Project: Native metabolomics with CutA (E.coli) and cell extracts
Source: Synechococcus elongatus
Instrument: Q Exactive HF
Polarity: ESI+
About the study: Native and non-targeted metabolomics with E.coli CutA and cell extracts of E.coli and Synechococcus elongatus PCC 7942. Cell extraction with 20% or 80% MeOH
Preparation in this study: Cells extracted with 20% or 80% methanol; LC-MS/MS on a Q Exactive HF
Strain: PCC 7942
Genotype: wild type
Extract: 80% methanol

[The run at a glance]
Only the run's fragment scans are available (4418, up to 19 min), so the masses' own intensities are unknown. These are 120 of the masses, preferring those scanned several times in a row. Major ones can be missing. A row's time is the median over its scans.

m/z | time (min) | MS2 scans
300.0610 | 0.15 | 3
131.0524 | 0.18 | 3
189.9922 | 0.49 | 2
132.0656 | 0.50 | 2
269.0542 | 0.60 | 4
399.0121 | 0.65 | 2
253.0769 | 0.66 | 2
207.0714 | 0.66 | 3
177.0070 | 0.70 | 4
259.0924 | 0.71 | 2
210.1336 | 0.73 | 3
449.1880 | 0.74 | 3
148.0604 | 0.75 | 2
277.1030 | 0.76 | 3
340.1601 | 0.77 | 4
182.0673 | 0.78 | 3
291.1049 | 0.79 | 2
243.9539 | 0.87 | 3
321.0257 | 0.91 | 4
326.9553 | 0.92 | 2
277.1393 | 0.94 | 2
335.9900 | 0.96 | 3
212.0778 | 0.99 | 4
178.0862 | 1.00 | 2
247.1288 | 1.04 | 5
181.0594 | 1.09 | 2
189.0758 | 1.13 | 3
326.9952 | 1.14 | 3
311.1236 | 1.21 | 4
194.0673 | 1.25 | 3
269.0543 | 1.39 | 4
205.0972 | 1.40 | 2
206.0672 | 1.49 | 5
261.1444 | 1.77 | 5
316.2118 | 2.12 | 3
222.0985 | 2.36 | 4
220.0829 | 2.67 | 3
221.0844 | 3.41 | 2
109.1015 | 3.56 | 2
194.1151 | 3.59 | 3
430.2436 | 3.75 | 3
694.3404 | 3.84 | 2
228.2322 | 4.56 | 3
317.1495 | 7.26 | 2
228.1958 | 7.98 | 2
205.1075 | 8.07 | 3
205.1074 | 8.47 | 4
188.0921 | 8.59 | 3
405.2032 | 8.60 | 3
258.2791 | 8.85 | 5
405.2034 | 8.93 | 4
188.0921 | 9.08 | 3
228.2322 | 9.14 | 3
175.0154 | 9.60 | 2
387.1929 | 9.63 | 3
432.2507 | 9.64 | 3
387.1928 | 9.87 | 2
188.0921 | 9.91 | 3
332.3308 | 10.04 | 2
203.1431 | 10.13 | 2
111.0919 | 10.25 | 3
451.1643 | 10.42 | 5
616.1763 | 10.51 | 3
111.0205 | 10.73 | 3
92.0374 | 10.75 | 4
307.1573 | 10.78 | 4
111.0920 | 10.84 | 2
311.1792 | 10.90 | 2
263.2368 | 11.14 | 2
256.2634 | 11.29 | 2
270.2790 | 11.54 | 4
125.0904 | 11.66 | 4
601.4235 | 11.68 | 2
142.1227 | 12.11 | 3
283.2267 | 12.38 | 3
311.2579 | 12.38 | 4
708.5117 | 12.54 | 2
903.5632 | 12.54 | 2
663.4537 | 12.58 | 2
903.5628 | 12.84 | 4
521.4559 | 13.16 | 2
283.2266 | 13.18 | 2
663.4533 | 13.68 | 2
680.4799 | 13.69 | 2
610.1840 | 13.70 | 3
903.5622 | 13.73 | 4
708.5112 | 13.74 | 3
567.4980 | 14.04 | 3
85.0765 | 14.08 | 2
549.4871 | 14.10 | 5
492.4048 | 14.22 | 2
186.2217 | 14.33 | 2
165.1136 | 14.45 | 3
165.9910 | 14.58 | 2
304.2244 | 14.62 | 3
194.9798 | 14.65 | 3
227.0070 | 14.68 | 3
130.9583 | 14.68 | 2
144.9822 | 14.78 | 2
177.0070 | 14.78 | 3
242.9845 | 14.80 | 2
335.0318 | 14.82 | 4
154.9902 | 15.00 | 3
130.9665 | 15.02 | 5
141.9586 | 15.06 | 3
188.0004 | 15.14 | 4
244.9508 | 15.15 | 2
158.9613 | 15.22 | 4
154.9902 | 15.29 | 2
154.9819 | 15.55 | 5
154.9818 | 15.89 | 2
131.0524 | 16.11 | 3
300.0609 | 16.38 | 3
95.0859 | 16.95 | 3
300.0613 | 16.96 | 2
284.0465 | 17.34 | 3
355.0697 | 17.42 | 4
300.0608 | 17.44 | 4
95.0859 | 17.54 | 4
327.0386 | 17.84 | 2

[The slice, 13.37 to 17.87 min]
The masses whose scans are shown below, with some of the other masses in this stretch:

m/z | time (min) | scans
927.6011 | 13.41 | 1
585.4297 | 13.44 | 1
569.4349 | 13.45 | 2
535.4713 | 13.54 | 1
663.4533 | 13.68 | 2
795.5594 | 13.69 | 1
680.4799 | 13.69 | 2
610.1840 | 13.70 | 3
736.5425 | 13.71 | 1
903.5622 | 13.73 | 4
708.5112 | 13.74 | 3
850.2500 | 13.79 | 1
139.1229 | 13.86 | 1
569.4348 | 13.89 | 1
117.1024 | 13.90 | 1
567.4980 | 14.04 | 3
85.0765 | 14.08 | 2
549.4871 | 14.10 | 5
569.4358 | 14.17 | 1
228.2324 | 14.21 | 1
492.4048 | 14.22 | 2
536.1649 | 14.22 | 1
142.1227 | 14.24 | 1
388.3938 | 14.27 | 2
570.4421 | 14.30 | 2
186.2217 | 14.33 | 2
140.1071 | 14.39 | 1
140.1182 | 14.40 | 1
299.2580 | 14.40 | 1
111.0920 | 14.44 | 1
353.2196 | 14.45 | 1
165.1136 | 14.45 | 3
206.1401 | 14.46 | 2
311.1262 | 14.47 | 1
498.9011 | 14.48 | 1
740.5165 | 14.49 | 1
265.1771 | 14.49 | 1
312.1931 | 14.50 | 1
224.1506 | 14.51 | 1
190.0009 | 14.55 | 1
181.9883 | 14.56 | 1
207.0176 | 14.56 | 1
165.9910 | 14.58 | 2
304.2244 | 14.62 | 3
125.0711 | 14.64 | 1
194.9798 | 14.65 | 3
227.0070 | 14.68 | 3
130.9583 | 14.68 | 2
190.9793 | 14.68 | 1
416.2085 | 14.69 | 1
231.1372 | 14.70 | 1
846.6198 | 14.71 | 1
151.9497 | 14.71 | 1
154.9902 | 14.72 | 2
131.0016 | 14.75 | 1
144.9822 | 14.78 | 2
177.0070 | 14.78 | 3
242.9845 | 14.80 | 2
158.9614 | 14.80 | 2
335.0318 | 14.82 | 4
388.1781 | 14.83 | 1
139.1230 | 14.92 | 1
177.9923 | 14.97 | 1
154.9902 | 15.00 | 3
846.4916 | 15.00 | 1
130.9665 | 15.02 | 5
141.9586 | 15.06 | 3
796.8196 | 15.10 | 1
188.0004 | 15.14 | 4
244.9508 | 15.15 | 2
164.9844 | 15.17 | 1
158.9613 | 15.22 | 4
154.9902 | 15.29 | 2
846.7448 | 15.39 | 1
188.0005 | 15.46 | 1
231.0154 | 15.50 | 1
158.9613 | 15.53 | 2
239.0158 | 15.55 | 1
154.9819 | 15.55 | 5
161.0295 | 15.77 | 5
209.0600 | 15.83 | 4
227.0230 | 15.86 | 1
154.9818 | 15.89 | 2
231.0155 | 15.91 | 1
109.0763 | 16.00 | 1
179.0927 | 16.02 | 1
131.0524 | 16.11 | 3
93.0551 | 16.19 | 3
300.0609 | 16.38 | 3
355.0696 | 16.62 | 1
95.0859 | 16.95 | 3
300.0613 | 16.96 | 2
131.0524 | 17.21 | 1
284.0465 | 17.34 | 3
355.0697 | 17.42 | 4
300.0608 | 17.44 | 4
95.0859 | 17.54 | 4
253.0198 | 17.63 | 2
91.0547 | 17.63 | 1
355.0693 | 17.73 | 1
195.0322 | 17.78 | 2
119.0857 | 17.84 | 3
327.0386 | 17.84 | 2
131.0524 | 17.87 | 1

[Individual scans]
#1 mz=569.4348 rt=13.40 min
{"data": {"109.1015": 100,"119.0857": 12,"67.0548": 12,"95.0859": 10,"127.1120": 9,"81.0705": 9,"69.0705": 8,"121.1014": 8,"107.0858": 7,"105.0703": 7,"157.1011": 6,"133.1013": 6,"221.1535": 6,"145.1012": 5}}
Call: The ion is C40H57O2+.

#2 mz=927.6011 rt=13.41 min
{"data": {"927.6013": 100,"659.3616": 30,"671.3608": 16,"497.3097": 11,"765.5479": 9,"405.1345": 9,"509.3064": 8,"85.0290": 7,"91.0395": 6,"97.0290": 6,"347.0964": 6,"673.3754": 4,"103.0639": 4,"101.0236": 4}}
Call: Low-mass fragments fit 101.0236 C4H5O3+, 97.0290 C5H5O2+, 91.0395 C3H7O3+, 85.0290 C4H5O2+. No confident formula. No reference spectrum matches.

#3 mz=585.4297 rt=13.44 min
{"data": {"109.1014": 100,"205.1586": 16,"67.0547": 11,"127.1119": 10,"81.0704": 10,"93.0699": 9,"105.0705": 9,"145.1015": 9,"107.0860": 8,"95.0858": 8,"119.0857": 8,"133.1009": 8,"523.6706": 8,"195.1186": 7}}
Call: C40H57O3+; most likely C40H56O3 as [M+H]+. No structure assigned.
Possible structures for C40H56O3 [M+H]+ (probability):
CC(=O)CCCC(C)(C)C(=O)C=CC(C)=CC=CC(C)=CC=CC=C(C)C=CC=C(C)C=CC12OC1(C)CCCC2(C)C 0.08
CC(C#CC1=C(C)CC(O)CC1(C)C)=CCCC(C)=CC=CC=C(C)C=CC=C(C)C=CC12OC1(C)CC(O)CC2(C)C 0.07
capsanthin, CC(C=CC=C(C)C=CC(=O)C1(C)CC(O)CC1(C)C)=CC=CC=C(C)C=CC=C(C)C=CC1=C(C)CC(O)CC1(C)C 0.05
other 0.80

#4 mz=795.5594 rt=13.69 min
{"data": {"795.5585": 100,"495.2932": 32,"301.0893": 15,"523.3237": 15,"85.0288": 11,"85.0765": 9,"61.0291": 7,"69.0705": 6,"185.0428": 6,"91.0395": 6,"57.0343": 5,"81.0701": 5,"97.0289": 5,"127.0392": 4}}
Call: Low-mass fragments fit 91.0395 C3H7O3+, 85.0765 C4H9N2+, 85.0288 C4H5O2+, 81.0701 C6H9+, 69.0705 C5H9+. No confident formula. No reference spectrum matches.

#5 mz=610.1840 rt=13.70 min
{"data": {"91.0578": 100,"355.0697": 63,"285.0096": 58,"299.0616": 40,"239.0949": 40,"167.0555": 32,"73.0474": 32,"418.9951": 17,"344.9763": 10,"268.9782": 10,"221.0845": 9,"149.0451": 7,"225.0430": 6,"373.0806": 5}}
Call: Likely siloxane background ion.

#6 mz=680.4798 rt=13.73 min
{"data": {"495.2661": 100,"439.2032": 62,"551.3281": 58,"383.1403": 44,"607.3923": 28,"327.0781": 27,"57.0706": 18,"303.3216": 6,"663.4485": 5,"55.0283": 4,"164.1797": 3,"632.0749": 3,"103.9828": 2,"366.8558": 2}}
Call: [M+NH4]+ of C42H63O4P; best candidate, uncertain: Tris(2,4-di-tert-butylphenyl)phosphate, CC(C)(C)c1ccc(OP(=O)(Oc2ccc(C(C)(C)C)cc2C(C)(C)C)Oc2ccc(C(C)(C)C)cc2C(C)(C)C)c(C(C)(C)C)c1.
Possible structures for C42H63O4P [M+NH4]+ (probability):
Tris(2,4-di-tert-butylphenyl)phosphate, CC(C)(C)c1ccc(OP(=O)(Oc2ccc(C(C)(C)C)cc2C(C)(C)C)Oc2ccc(C(C)(C)C)cc2C(C)(C)C)c(C(C)(C)C)c1 0.61
other 0.39

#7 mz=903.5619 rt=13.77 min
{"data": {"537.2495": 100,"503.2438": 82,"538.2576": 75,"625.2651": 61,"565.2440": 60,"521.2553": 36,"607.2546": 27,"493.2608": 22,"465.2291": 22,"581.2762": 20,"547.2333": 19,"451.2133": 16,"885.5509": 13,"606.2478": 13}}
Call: C55H75N4O7+; most likely C55H74N4O7 as [M+H]+. No structure assigned.
Possible structures for C55H74N4O7 [M+H]+ (probability):
C=Cc1c(C)c2cc3nc(c4c5nc(cc6[nH]c(cc1[nH]2)c(C)c6CC)C(C)=C5C(=O)OC4(O)C(=O)OC)C(CCC(=O)OCC=C(C)CCCC(C)CCCC(C)CCCC(C)C)C3C 0.36
other 0.64

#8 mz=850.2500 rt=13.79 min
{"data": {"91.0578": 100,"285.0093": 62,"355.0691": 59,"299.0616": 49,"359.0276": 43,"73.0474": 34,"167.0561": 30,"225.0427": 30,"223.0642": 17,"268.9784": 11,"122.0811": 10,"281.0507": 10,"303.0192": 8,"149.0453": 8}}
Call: Likely siloxane background ion.

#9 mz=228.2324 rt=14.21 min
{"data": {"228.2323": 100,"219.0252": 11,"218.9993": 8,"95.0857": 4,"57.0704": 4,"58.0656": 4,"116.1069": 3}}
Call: Best ion formula, uncertain: C14H30NO+. The call may need more than this one scan.

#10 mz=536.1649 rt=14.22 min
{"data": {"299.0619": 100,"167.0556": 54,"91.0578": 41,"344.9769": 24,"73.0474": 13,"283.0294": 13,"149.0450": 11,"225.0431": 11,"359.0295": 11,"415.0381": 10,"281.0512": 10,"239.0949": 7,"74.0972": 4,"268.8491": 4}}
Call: Likely siloxane background ion.

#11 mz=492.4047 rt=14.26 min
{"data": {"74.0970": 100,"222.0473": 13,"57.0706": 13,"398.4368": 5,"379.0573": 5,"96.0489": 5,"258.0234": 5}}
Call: The ion is C30H54NO4+. This scan alone may not settle the call.

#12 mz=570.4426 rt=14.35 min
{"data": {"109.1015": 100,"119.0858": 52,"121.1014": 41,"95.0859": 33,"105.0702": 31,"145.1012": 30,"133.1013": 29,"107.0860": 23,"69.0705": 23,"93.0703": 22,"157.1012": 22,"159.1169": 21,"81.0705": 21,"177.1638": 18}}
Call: Low-mass fragments fit 121.1014 C9H13+, 119.0858 C9H11+, 109.1015 C8H13+, 105.0702 C8H9+, 95.0859 C7H11+. No confident formula. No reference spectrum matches.

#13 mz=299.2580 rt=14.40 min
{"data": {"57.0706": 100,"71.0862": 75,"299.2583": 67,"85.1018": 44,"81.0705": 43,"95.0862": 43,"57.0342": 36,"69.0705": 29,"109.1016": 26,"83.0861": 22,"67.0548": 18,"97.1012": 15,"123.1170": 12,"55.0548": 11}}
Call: Tentatively the lipid MG 15:0 (C18H36O4, [M+H-H2O]+).

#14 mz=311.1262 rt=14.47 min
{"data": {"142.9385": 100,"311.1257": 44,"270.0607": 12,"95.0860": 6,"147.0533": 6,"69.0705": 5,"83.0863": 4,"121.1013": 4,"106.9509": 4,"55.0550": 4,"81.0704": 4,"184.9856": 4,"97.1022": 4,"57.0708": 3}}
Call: Low-mass fragments fit 95.0860 C7H11+, 69.0705 C5H9+. No confident formula. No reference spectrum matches.

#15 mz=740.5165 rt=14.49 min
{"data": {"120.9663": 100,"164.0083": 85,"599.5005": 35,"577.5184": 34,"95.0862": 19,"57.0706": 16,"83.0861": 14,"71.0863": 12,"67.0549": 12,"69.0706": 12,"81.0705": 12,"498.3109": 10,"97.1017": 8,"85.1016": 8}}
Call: Losses from the precursor: C2H8NO4P to 599.5005. Best ion formula, uncertain: C39H76NNaO8P+. Likely class: Glycerophospholipids.

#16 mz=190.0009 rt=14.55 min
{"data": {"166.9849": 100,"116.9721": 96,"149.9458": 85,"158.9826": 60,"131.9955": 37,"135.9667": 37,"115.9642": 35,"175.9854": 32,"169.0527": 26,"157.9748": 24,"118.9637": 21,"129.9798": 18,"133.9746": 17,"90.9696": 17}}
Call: Likely inorganic or metal-containing ion.

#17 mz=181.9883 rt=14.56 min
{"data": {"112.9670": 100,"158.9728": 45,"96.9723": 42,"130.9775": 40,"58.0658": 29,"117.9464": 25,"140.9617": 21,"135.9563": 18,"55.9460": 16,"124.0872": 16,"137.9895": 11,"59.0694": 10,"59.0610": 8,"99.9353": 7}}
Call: Likely inorganic or metal-containing ion.

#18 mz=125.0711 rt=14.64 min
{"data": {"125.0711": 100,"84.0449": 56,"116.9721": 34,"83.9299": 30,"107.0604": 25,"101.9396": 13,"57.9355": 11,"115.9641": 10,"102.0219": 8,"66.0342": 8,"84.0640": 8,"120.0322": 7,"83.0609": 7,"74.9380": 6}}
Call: Losses from the precursor: H2O to 107.0604, C2H2O to 83.0609. The ion is C6H9N2O+.

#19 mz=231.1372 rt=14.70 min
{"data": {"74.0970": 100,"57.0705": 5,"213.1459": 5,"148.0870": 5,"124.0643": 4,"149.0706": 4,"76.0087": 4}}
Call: Low-mass fragments fit 74.0970 C4H12N+, 57.0705 C4H9+. Candidate ion formulas, none certain: C10H20ClN4+ 0.16. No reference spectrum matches.

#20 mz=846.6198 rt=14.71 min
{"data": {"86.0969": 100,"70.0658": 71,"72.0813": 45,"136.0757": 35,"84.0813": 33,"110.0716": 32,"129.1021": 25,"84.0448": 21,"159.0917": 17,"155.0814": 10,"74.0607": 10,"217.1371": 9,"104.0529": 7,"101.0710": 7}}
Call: Low-mass fragments fit 136.0757 C8H10NO+, 86.0969 C5H12N+, 84.0813 C5H10N+, 72.0813 C4H10N+, 70.0658 C4H8N+. No confident formula. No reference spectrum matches.

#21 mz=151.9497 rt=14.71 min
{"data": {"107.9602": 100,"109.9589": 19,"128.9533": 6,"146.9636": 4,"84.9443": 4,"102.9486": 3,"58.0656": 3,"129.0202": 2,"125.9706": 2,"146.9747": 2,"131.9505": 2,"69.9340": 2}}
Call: Likely inorganic or metal-containing ion.

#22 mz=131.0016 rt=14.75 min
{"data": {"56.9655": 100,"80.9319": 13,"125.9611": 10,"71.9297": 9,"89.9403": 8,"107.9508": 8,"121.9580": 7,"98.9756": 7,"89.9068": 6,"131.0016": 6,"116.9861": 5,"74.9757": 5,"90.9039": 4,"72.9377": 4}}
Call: Likely inorganic or metal-containing ion.

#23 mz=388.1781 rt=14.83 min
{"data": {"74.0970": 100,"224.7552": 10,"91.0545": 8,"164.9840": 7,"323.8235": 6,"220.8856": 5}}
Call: Low-mass fragments fit 91.0545 C7H7+, 74.0970 C4H12N+. No confident formula. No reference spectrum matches.

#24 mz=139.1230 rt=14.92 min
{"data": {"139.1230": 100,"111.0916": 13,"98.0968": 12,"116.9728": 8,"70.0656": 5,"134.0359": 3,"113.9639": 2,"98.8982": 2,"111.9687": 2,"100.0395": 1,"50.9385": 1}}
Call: Losses from the precursor: C2H4 to 111.0916. Best ion formula, uncertain: C8H15N2+. The call may need more than this one scan.

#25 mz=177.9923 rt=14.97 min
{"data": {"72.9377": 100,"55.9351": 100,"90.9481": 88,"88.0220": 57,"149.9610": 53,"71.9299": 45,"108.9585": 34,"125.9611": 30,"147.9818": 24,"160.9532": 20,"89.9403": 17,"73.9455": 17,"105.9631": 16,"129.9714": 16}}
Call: Likely inorganic or metal-containing ion.

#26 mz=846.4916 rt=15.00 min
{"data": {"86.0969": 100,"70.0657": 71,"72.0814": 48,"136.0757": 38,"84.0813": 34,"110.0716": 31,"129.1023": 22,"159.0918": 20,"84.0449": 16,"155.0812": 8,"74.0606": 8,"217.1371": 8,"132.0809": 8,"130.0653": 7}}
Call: Low-mass fragments fit 136.0757 C8H10NO+, 86.0969 C5H12N+, 84.0813 C5H10N+, 72.0814 C4H10N+, 70.0657 C4H8N+. No confident formula. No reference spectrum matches.

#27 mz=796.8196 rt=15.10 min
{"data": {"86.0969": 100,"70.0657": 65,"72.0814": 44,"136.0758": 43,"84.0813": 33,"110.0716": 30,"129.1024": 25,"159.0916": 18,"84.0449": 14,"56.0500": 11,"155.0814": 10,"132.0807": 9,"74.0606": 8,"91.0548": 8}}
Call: Low-mass fragments fit 136.0758 C8H10NO+, 86.0969 C5H12N+, 84.0813 C5H10N+, 72.0814 C4H10N+, 70.0657 C4H8N+. No confident formula. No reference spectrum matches.

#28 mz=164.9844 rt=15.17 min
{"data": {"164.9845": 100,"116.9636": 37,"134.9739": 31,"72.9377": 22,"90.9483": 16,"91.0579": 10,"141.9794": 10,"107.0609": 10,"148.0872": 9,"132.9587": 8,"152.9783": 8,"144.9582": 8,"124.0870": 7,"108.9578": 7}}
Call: Likely inorganic or metal-containing ion.

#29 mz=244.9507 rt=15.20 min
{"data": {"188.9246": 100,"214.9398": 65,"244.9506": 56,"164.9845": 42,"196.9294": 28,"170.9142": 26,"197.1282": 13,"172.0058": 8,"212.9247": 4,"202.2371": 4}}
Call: Likely inorganic or metal-containing ion.

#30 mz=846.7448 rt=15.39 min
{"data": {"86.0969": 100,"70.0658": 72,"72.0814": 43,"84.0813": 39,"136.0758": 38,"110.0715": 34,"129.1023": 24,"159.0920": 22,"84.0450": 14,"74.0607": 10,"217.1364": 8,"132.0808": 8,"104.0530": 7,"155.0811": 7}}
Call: Low-mass fragments fit 136.0758 C8H10NO+, 86.0969 C5H12N+, 84.0813 C5H10N+, 72.0814 C4H10N+, 70.0658 C4H8N+. No confident formula. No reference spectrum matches.

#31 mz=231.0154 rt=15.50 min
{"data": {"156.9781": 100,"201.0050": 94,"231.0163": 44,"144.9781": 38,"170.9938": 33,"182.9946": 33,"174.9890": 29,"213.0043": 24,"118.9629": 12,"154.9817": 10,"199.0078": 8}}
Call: Losses from the precursor: H2O to 213.0043, CH2O to 201.0050, C2H4O2 to 170.9938. No confident formula. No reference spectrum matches.

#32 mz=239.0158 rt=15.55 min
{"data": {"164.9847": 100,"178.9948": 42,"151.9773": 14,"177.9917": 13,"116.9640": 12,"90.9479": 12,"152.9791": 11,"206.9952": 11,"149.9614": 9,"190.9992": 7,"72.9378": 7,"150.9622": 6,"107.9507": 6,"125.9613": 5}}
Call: Likely inorganic or metal-containing ion.

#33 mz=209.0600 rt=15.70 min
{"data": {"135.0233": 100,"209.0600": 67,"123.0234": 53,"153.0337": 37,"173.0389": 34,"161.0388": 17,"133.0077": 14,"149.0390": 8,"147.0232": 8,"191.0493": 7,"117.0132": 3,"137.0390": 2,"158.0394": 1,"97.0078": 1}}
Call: Losses from the precursor: 2 H2O to 173.0389. Candidate ion formulas, none certain: C14H9O2+ 0.88. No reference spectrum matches.

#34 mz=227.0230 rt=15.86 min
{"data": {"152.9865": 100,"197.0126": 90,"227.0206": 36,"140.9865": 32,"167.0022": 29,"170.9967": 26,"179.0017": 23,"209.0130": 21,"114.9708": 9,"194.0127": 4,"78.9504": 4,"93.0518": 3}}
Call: Likely metal adduct ion.

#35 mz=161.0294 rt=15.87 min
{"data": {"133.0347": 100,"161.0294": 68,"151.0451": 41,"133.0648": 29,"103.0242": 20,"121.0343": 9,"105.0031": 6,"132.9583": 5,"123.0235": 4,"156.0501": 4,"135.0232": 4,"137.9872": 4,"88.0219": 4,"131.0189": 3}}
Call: Losses from the precursor: CO to 133.0347. No confident formula. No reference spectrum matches.

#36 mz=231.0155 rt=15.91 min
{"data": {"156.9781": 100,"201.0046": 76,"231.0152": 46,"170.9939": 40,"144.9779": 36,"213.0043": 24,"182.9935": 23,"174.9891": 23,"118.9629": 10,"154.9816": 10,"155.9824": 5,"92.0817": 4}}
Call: Losses from the precursor: H2O to 213.0043, CH2O to 201.0046, C2H4O2 to 170.9939. No confident formula. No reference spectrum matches.

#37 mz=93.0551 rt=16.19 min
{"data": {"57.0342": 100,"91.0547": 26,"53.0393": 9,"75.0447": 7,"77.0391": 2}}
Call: Losses from the precursor: 2 H2O to 57.0342. No confident formula. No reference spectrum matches.

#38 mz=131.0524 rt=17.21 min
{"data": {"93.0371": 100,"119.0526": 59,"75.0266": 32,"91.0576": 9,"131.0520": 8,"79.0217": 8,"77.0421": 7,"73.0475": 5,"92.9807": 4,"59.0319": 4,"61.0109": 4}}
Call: Best ion formula, uncertain: C6H11OS+.

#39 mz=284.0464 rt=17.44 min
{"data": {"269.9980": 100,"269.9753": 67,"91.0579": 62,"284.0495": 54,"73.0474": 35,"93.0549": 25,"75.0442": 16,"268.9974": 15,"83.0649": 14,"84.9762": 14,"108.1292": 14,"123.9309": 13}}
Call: Low-mass fragments fit 75.0442 C3H7O2+. No confident formula. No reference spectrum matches.

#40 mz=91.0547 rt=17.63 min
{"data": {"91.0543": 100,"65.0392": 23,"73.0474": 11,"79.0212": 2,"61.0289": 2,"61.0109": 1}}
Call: Likely siloxane background ion.

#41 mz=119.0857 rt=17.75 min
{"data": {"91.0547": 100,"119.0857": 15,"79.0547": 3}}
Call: Losses from the precursor: C2H4 to 91.0547. Best ion formula, uncertain: C9H11+.

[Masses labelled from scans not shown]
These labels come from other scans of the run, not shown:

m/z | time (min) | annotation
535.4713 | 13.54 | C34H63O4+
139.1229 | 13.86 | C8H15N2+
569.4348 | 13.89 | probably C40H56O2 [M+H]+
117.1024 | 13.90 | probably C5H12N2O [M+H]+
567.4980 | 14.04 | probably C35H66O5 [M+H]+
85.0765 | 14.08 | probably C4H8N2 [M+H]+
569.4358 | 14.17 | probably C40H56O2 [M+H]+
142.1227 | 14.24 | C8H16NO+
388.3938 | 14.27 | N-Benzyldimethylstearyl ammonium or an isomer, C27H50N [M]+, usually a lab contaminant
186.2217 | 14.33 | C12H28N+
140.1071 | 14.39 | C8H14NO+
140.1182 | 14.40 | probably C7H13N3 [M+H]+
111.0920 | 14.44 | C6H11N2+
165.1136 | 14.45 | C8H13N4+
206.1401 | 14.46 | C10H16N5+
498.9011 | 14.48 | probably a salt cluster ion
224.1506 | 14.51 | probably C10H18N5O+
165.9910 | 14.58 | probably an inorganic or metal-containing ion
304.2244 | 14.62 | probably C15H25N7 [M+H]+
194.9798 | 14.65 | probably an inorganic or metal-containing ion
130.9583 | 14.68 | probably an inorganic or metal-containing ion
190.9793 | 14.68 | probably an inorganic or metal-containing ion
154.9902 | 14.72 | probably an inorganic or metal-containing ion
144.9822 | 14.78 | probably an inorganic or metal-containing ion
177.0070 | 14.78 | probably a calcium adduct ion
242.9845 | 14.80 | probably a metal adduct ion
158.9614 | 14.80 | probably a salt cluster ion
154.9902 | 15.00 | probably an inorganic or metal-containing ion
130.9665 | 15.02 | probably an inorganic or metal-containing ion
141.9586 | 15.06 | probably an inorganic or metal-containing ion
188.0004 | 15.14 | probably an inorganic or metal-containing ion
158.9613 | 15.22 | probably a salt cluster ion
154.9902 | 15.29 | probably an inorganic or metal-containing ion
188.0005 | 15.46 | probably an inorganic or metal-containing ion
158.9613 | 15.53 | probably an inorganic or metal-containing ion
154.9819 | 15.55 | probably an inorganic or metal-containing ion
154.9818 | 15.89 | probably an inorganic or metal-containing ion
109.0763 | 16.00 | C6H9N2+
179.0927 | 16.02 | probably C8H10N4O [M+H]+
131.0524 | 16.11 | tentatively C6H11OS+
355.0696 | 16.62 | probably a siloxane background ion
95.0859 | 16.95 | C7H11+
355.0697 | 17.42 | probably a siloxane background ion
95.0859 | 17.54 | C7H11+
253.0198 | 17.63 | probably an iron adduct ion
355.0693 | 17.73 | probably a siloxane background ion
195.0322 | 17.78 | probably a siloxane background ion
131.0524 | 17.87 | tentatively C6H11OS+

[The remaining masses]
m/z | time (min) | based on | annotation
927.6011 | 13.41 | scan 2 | unknown
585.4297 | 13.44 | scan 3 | probably C40H56O3 [M+H]+
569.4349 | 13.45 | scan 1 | C40H57O2+
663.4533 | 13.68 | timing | probably [M+H]+ of the molecule that gives 680.4799 (tentatively Tris(2,4-di-tert-butylphenyl)phosphate), usually a lab contaminant
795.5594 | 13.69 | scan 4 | unknown
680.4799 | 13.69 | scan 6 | tentatively Tris(2,4-di-tert-butylphenyl)phosphate, C42H63O4P [M+NH4]+, usually a lab contaminant
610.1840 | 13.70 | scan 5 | probably a siloxane background ion
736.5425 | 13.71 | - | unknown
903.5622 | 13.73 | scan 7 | probably C55H74N4O7 [M+H]+
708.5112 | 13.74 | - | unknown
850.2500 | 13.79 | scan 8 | probably a siloxane background ion
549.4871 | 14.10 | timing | probably [M+H-H2O]+ of the molecule that gives 567.4980 (C35H66O5)
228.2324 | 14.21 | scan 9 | tentatively C14H30NO+
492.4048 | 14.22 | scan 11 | probably C30H54NO4+
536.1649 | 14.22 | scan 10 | probably a siloxane background ion
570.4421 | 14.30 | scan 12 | unknown
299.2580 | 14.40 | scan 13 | tentatively MG 15:0, C18H36O4 [M+H-H2O]+
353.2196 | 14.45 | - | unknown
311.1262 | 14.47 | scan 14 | unknown
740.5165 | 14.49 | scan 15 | tentatively C39H76NNaO8P+
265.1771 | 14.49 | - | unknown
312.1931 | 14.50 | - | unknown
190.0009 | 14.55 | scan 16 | probably an inorganic or metal-containing ion
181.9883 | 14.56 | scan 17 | probably an inorganic or metal-containing ion
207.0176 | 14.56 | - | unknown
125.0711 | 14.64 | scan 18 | probably C6H9N2O+
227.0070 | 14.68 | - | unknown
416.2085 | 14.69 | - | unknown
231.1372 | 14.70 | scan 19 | unknown
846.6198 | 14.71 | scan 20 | unknown
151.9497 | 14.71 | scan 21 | probably an inorganic or metal-containing ion
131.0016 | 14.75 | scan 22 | probably an inorganic or metal-containing ion
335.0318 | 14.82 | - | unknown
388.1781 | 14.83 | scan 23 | unknown
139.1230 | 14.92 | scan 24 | tentatively C8H15N2+
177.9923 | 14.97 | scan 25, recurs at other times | probably an inorganic or metal-containing ion (perhaps background, or a peak's tail)
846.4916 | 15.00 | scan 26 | unknown
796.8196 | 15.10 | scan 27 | unknown
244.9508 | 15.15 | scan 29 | probably an inorganic or metal-containing ion
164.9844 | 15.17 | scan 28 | probably an inorganic or metal-containing ion
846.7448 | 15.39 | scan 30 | unknown
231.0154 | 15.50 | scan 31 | unknown
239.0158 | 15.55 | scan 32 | probably an inorganic or metal-containing ion
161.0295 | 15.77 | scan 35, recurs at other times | unknown (perhaps background, or a peak's tail)
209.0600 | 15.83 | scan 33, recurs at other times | unknown (perhaps background, or a peak's tail)
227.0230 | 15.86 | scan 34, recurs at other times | probably a metal adduct ion (perhaps background, or a peak's tail)
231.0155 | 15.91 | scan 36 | unknown
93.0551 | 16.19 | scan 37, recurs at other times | unknown (perhaps background, or a peak's tail)
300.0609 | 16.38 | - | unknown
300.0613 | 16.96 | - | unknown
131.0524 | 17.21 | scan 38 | tentatively C6H11OS+
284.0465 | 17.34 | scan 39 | unknown
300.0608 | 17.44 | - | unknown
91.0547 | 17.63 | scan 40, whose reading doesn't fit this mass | unknown
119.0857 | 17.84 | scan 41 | tentatively C9H11+
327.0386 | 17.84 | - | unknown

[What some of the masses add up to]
- At 13.69 min, 2 masses probably come from one molecule, tentatively Tris(2,4-di-tert-butylphenyl)phosphate (C42H63O4P), usually a lab contaminant: 680.4799 [M+NH4]+ and 663.4533 [M+H]+.
- At 14.04 min, 2 masses probably come from one molecule, C35H66O5: 567.4980 [M+H]+ and 549.4871 [M+H-H2O]+.